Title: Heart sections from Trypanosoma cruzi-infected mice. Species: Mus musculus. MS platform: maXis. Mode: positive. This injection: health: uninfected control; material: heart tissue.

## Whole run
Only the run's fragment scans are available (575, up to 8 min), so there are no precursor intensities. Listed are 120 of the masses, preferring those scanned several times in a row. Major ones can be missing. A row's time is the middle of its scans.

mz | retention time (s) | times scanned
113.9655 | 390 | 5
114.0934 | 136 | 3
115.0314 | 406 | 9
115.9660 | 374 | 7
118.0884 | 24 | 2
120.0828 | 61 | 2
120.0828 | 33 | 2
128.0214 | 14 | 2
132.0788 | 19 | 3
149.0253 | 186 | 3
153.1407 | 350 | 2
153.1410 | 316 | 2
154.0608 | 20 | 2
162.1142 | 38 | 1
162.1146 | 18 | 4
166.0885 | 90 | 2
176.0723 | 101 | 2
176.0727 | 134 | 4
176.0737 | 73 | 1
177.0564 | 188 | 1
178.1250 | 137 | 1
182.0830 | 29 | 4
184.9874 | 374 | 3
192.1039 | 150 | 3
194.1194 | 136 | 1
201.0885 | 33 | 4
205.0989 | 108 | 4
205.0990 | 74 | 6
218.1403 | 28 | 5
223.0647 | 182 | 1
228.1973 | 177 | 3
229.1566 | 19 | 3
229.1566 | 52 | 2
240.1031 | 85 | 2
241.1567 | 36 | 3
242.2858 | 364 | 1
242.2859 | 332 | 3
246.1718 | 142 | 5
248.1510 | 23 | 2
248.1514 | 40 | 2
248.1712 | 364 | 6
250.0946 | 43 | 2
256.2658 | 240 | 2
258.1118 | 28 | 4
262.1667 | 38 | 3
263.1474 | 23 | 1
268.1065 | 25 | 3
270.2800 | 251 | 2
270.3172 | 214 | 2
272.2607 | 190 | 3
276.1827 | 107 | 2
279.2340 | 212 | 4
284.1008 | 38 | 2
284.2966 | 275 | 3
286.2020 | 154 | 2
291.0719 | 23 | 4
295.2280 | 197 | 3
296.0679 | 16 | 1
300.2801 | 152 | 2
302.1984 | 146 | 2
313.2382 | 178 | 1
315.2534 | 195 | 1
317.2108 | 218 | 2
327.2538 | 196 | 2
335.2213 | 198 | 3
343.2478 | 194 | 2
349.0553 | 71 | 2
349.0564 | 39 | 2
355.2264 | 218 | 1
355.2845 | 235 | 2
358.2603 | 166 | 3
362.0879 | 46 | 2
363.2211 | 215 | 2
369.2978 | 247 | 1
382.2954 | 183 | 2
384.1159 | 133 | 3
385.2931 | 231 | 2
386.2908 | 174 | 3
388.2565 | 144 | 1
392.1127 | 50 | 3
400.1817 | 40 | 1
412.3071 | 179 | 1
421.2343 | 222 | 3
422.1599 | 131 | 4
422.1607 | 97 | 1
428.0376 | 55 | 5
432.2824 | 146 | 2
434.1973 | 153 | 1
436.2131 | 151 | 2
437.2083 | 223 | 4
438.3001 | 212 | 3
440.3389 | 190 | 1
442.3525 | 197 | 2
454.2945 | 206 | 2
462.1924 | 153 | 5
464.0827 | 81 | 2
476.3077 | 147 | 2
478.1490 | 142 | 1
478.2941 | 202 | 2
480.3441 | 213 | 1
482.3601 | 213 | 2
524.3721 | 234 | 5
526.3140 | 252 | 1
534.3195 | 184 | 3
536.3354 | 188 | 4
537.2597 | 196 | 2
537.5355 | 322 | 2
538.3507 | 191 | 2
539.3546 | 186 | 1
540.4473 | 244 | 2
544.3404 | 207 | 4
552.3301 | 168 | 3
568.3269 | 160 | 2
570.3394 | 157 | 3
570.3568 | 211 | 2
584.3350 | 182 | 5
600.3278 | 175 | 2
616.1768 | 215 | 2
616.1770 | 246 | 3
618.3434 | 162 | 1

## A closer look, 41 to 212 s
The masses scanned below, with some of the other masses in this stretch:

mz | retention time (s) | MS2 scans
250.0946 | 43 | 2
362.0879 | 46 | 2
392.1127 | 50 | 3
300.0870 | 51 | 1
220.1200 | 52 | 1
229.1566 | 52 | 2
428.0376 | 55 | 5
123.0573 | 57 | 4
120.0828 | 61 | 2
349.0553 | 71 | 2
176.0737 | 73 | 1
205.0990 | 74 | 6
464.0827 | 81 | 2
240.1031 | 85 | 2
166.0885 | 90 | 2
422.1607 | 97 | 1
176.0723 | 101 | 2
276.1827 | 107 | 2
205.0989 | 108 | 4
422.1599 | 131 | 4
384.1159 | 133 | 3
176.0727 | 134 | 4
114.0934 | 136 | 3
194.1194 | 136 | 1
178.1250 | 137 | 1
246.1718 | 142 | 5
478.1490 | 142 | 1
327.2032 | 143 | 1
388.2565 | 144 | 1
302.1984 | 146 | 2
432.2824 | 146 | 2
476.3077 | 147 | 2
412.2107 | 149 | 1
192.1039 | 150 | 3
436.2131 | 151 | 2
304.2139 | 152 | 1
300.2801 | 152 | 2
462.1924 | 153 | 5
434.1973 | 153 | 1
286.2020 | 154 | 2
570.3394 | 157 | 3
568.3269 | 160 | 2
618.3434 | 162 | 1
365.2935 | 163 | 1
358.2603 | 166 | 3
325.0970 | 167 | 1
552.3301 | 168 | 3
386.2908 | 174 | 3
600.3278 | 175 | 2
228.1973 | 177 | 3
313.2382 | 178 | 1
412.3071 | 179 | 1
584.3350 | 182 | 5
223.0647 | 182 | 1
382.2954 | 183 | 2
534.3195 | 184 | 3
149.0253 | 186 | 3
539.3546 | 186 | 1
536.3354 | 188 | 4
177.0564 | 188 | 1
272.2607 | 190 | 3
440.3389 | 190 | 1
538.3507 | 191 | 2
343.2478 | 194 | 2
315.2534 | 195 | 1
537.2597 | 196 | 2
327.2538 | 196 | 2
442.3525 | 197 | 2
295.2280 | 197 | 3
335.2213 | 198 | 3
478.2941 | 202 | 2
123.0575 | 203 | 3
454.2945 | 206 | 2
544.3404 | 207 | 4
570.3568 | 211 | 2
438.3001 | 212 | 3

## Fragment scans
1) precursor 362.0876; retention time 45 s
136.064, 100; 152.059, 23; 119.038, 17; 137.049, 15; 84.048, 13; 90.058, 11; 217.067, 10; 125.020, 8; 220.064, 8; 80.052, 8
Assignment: Tentative composition C11H17N5O7P+.
Structure candidates for C11H16N5O7P [M+H]+, most likely first: 34% COP(=O)(O)OCC1OC(n2cnc3c(N)ncnc32)C(O)C1O | 11% 2'-O-methyladenosine 5'-monophosphate, COC1C(O)C(COP(=O)(O)O)OC1n1cnc2c(N)ncnc21 | 55% none of these

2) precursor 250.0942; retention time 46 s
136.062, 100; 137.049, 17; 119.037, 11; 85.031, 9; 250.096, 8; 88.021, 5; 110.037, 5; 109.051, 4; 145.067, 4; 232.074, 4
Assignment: Likely formula C10H11N5O3 ([M+H]+, ion C10H12N5O3+). A better scan would help confirm this.
Peak formulas, by exact mass: 250.096 precursor | 136.062 C5H6N5+ | 109.051 C4H5N4+

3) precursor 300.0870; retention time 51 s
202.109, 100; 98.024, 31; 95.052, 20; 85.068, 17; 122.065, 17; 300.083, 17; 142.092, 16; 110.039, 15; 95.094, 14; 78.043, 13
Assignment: Likely formula C9H18NO8P ([M+H]+, ion C9H19NO8P+).
Peak formulas, by exact mass: 300.083 precursor | 202.109 C9H16NO4+ | 98.024 C4H4NO2+
Structure candidates for C9H18NO8P [M+H]+, most likely first: 47% Phosphopantothenic acid, CC(C)(COP(=O)(O)O)C(O)C(=O)NCCC(=O)O | 53% none of these

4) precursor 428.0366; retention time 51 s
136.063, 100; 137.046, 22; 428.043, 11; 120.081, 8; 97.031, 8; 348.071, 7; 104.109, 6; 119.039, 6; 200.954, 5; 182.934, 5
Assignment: Adenosine 5'-diphosphate, Nc1ncnc2c1ncn2C1OC(COP(=O)(O)OP(=O)(O)O)C(O)C1O or a close isomer (C10H15N5O10P2, [M+H]+). Class: Purine nucleotides.
Peak formulas, by exact mass: 348.071 C10H15N5O7P+ | 120.081 C8H10N+
Structure candidates for C10H15N5O10P2 [M+H]+, most likely first: 43% Adenosine 5'-diphosphate, Nc1ncnc2c1ncn2C1OC(COP(=O)(O)OP(=O)(O)O)C(O)C1O | 10% Adenosine 3',5'-diphosphate, Nc1ncnc2c1ncn2C1OC(COP(=O)(O)O)C(OP(=O)(O)O)C1O | 3% Nc1ncnc2c1ncn2C1(P(=O)(O)OP(=O)(O)O)OC(CO)C(O)C1O | 3% adenosine-2'-5'-diphosphate, Nc1ncnc2c1ncn2C1OC(COP(=O)(O)O)C(O)C1OP(=O)(O)O | 41% none of these

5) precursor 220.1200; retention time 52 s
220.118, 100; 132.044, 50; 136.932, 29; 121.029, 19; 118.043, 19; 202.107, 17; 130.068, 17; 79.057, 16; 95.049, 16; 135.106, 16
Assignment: Tentative composition C9H18NO5+. A better scan would help confirm this.

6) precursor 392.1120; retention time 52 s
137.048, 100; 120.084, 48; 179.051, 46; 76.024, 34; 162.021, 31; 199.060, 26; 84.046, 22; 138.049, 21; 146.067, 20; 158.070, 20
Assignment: Small ions: 84.046 C4H6NO+. Possible markers: 84.046 (glutamate or glutamine fragment).

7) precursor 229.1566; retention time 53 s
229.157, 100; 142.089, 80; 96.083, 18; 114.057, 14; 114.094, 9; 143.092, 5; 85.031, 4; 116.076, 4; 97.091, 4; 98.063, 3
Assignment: Tentative composition C11H21N2O3+. A better scan would help confirm this. Much of the strong signal is not assigned to this ion.

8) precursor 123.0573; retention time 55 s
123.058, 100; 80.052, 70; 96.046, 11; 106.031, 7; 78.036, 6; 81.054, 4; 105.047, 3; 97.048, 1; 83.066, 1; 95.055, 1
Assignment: Neutral losses: HCN to 96.046, HNCO to 80.052. Small ions: 96.046 C5H6NO+.

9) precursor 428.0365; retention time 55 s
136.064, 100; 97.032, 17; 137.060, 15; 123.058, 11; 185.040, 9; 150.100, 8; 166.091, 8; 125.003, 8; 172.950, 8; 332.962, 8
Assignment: Adenosine 3',5'-diphosphate, Nc1ncnc2c1ncn2C1OC(COP(=O)(O)O)C(OP(=O)(O)O)C1O or a close isomer (C10H15N5O10P2, [M+H]+). Class: Purine nucleotides.
Peak formulas, by exact mass: 332.962 C4H7N4O10P2+
Structure candidates for C10H15N5O10P2 [M+H]+, most likely first: 48% Adenosine 3',5'-diphosphate, Nc1ncnc2c1ncn2C1OC(COP(=O)(O)O)C(OP(=O)(O)O)C1O | 7% Adenosine 5'-diphosphate, Nc1ncnc2c1ncn2C1OC(COP(=O)(O)OP(=O)(O)O)C(O)C1O | 4% adenosine-2'-5'-diphosphate, Nc1ncnc2c1ncn2C1OC(COP(=O)(O)O)C(O)C1OP(=O)(O)O | 41% none of these

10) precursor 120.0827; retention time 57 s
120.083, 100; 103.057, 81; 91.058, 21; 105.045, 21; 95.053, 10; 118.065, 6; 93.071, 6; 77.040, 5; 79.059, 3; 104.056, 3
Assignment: Neutral losses: NH3 to 103.057. Small ions: 93.071 C7H9+.

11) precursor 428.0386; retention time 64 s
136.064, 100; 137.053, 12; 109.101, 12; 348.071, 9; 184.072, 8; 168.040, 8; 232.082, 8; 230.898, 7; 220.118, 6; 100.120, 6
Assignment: Adenosine 3',5'-diphosphate, Nc1ncnc2c1ncn2C1OC(COP(=O)(O)O)C(OP(=O)(O)O)C1O or a close isomer (C10H15N5O10P2, [M+H]+). Class: Purine nucleotides.
Peak formulas, by exact mass: 348.071 C10H15N5O7P+ | 220.118 C10H14N5O+ | 168.040 C6H6N3O3+

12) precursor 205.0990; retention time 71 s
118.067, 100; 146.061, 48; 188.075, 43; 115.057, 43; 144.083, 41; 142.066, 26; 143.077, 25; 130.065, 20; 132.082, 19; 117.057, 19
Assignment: Composition C11H13N2O2+; not identified further. A better scan would help confirm this. Much of the strong signal is not assigned to this ion.

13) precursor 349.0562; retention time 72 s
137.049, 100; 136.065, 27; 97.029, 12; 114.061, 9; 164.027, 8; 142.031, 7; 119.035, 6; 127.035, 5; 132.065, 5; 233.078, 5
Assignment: [M+H]+ of C10H13N4O8P; best candidate, uncertain: Inosine-5'-monophosphate, O=c1nc[nH]c2c1ncn2C1OC(COP(=O)(O)O)C(O)C1O. Class: Purine nucleotides.
Peak formulas, by exact mass: 132.065 C5H10NO3+ | 97.029 C5H5O2+
Structure candidates for C10H13N4O8P [M+H]+, most likely first: 63% Inosine-5'-monophosphate, O=c1nc[nH]c2c1ncn2C1OC(COP(=O)(O)O)C(O)C1O | 37% none of these

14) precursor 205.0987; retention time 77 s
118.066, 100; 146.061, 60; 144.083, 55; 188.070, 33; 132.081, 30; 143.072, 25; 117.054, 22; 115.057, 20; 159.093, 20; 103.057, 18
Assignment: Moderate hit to Tryptophan, NC(Cc1c[nH]c2ccccc12)C(=O)O; C11H12N2O2 as [M+H]+. The formula is firmer than the structure. Compound class: Organoheterocyclic compounds > Indoles and derivatives.
Peak formulas, by exact mass: 188.070 C11H10NO2+ | 159.093 C10H11N2+ | 146.061 C9H8NO+ | 144.083 C10H10N+ | 132.081 C9H10N+ | 118.066 C8H8N+

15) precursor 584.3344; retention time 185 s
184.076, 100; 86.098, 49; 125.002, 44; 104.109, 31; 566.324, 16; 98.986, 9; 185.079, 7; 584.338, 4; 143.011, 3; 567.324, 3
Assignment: A weak lead: LPC 22:6;O, C30H50NO8P, [M+H]+.
Peak formulas, by exact mass: 584.338 precursor | 566.324 C30H49NO7P+ | 184.076 C12H10NO+

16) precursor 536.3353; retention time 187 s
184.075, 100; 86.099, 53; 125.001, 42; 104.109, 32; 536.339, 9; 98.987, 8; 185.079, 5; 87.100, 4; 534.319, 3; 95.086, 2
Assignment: Likely formula C26H50NO8P ([M+H]+, ion C26H51NO8P+). Class: Glycerophospholipids.
Peak formulas, by exact mass: 536.339 precursor | 125.001 C2H6O4P+

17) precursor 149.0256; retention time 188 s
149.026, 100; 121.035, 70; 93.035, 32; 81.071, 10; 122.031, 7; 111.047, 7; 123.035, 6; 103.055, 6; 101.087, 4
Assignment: Not annotated.

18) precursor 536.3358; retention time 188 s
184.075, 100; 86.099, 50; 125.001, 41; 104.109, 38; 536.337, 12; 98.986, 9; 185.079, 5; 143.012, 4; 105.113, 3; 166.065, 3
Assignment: Likely formula C26H50NO8P ([M+H]+, ion C26H51NO8P+). Class: Glycerophospholipids.
Peak formulas, by exact mass: 536.337 precursor | 184.075 C12H10NO+ | 125.001 C2H6O4P+ | 98.986 H4O4P+

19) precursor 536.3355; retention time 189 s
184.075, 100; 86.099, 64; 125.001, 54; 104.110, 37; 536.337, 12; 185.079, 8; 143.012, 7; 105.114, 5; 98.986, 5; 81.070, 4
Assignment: Likely formula C26H50NO8P ([M+H]+, ion C26H51NO8P+). Class: Glycerophospholipids.
Peak formulas, by exact mass: 536.337 precursor | 125.001 C2H6O4P+

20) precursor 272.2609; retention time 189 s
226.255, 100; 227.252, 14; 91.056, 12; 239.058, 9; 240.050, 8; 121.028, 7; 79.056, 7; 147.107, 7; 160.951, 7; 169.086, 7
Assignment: Likely formula C16H33NO2 ([M+H]+, ion C16H34NO2+). A better scan would help confirm this.
Peak formulas, by exact mass: 226.255 C15H32N+

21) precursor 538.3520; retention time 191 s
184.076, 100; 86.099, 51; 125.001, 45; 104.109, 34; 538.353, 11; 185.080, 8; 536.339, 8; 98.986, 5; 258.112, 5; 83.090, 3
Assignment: Likely formula C26H52NO8P ([M+H]+, ion C26H53NO8P+). Class: Glycerophospholipids.
Peak formulas, by exact mass: 538.353 precursor | 184.076 C12H10NO+ | 125.001 C2H6O4P+ | 98.986 H4O4P+

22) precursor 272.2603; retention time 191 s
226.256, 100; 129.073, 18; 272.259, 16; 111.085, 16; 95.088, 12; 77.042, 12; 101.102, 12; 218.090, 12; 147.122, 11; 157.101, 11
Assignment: Composition C16H34NO2+; not identified further. A better scan would help confirm this.

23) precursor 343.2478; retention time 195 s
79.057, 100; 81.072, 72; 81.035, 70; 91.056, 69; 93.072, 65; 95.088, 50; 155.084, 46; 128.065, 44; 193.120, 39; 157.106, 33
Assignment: Small ions: 93.072 C7H9+.

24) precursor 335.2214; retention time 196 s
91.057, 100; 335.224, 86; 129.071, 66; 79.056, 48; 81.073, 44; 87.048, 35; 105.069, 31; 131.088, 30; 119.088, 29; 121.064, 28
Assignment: Composition C20H31O4+; not identified further. Much of the strong signal is not assigned to this ion.

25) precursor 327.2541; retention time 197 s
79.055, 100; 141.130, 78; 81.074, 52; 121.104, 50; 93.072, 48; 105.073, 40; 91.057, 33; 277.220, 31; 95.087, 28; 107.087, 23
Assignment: Tentative composition C19H35O4+. Much of the strong signal is not assigned to this ion.

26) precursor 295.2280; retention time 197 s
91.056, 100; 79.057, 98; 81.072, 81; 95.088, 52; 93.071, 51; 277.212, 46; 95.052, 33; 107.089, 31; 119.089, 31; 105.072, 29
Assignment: Composition C18H31O3+; not identified further. Much of the strong signal is not assigned to this ion.

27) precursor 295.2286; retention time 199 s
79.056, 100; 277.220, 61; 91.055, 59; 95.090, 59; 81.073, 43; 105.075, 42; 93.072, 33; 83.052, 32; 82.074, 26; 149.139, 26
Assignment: Tentative composition C18H31O3+. Much of the strong signal is not assigned to this ion.

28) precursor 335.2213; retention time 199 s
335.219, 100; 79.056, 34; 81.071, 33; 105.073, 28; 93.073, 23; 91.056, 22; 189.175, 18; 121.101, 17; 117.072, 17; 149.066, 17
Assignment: Likely formula C20H30O4 ([M+H]+, ion C20H31O4+).

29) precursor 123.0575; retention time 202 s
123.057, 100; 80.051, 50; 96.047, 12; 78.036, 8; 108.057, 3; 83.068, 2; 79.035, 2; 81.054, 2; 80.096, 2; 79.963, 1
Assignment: Neutral losses: HCN to 96.047, HNCO to 80.051, CH3NO to 78.036. Small ions: 80.051 C5H6N+.

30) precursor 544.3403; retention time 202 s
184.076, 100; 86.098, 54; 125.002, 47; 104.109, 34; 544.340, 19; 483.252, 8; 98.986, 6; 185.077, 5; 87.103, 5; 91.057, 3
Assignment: A weak lead: LPC 20:4, C28H50NO7P, [M+H]+.
Peak formulas, by exact mass: 544.340 precursor | 184.076 C12H10NO+

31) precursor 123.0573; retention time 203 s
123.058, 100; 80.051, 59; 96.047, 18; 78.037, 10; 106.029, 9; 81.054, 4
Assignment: Neutral losses: HCN to 96.047, HNCO to 80.051, CH3NO to 78.037. Small ions: 80.051 C5H6N+.

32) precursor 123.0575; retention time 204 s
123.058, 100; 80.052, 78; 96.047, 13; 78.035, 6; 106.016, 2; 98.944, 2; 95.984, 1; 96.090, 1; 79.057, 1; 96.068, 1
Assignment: Neutral losses: HCN to 96.047, HNCO to 80.052.

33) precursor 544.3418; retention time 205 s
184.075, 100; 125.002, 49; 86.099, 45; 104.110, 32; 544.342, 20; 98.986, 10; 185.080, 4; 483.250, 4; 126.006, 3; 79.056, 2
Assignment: A weak lead: LPC 20:4, C28H50NO7P, [M+H]+.

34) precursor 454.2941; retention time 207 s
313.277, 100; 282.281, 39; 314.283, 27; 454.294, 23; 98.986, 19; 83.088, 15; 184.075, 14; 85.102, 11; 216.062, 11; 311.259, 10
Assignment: Tentative composition C21H45NO7P+. Class: Glycerophospholipids.
Peak formulas, by exact mass: 454.294 precursor | 313.277 C19H37O3+ | 311.259 C19H35O3+ | 282.281 C18H36NO+ | 216.062 C5H15NO6P+ | 98.986 H4O4P+ | 85.102 C6H13+

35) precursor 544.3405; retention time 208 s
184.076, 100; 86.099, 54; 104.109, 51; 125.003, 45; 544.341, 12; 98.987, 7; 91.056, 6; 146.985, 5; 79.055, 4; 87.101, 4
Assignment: A weak lead: LPC 20:4, C28H50NO7P, [M+H]+.
Peak formulas, by exact mass: 544.341 precursor | 184.076 C12H10NO+ | 146.985 C4H4O4P+ | 79.055 C6H7+

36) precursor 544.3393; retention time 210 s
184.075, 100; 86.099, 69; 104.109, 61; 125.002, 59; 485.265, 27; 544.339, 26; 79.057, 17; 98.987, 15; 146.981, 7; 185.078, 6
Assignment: Tentative composition C26H52NNaO7P+. Class: Glycerophospholipids.
Peak formulas, by exact mass: 544.339 precursor | 485.265 C23H43NaO7P+ | 146.981 C2H5NaO4P+ | 125.002 C2H6O4P+

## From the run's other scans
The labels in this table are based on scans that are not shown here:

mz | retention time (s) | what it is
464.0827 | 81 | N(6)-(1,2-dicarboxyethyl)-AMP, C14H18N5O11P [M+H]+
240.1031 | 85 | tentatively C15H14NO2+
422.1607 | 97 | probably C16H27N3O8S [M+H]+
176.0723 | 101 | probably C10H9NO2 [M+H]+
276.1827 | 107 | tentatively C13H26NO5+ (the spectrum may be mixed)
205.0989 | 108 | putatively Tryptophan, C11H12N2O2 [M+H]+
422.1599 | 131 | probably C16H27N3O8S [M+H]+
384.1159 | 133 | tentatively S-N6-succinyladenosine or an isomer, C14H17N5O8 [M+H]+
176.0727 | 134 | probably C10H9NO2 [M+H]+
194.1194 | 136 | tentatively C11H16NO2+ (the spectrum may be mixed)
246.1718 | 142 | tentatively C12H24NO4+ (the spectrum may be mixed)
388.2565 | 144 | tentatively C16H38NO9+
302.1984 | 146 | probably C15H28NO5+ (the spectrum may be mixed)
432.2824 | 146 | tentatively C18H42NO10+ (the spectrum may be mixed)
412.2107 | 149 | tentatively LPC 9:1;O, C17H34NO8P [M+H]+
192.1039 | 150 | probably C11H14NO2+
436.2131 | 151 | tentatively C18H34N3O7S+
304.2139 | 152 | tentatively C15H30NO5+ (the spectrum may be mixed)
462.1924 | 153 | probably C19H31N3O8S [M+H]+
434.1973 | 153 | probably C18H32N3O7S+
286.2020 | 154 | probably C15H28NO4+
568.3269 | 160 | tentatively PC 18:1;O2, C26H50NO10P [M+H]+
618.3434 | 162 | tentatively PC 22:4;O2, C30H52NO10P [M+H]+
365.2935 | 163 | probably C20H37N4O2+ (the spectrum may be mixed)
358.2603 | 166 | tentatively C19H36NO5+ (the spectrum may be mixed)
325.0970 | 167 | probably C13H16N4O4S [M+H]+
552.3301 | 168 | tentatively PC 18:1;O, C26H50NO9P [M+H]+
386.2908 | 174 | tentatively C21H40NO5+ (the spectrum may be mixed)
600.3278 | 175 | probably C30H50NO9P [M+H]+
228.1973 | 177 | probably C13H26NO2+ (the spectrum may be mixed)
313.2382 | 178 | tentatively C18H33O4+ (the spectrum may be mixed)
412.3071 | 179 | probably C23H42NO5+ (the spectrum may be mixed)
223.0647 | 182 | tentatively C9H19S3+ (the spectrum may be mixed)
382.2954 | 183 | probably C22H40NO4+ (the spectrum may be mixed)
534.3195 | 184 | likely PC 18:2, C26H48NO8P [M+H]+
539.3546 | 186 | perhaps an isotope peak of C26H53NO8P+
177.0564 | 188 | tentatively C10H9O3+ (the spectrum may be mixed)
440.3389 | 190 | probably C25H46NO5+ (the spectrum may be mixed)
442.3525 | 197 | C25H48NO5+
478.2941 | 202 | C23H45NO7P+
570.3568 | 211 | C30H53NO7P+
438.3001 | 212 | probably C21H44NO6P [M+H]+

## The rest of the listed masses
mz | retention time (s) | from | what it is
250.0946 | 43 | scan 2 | probably C10H11N5O3 [M+H]+
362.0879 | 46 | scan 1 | tentatively C11H17N5O7P+
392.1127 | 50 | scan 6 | unknown
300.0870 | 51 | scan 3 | probably C9H18NO8P [M+H]+
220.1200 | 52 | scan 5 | tentatively C9H18NO5+
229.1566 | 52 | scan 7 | tentatively C11H21N2O3+ (the spectrum may be mixed)
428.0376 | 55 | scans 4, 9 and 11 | Adenosine 5'-diphosphate or an isomer, C10H15N5O10P2 [M+H]+
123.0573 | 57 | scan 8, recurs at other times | unknown (perhaps background, or a peak's tail)
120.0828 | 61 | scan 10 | unknown
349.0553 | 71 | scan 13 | tentatively Inosine-5'-monophosphate, C10H13N4O8P [M+H]+
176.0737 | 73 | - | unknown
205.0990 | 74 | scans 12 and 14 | tentatively Tryptophan or an isomer, C11H12N2O2 [M+H]+
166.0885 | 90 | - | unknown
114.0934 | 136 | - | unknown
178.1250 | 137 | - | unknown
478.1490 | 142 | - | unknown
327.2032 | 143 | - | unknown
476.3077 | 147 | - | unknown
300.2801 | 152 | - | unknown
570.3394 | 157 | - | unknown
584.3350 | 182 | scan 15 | tentatively LPC 22:6;O, C30H50NO8P [M+H]+
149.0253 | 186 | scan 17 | unknown
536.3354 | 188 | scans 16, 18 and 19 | probably C26H50NO8P [M+H]+
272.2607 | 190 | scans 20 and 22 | probably C16H33NO2 [M+H]+
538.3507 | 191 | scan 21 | probably C26H52NO8P [M+H]+
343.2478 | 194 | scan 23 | unknown
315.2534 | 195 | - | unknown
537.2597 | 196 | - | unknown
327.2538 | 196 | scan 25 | tentatively C19H35O4+ (the spectrum may be mixed)
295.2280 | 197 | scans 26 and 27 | probably C18H31O3+ (the spectrum may be mixed)
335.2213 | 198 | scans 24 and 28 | probably C20H30O4 [M+H]+
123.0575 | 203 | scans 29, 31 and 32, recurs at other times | unknown (perhaps background, or a peak's tail)
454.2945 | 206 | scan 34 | tentatively C21H45NO7P+
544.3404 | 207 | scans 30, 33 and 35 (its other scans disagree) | tentatively LPC 20:4, C28H50NO7P [M+H]+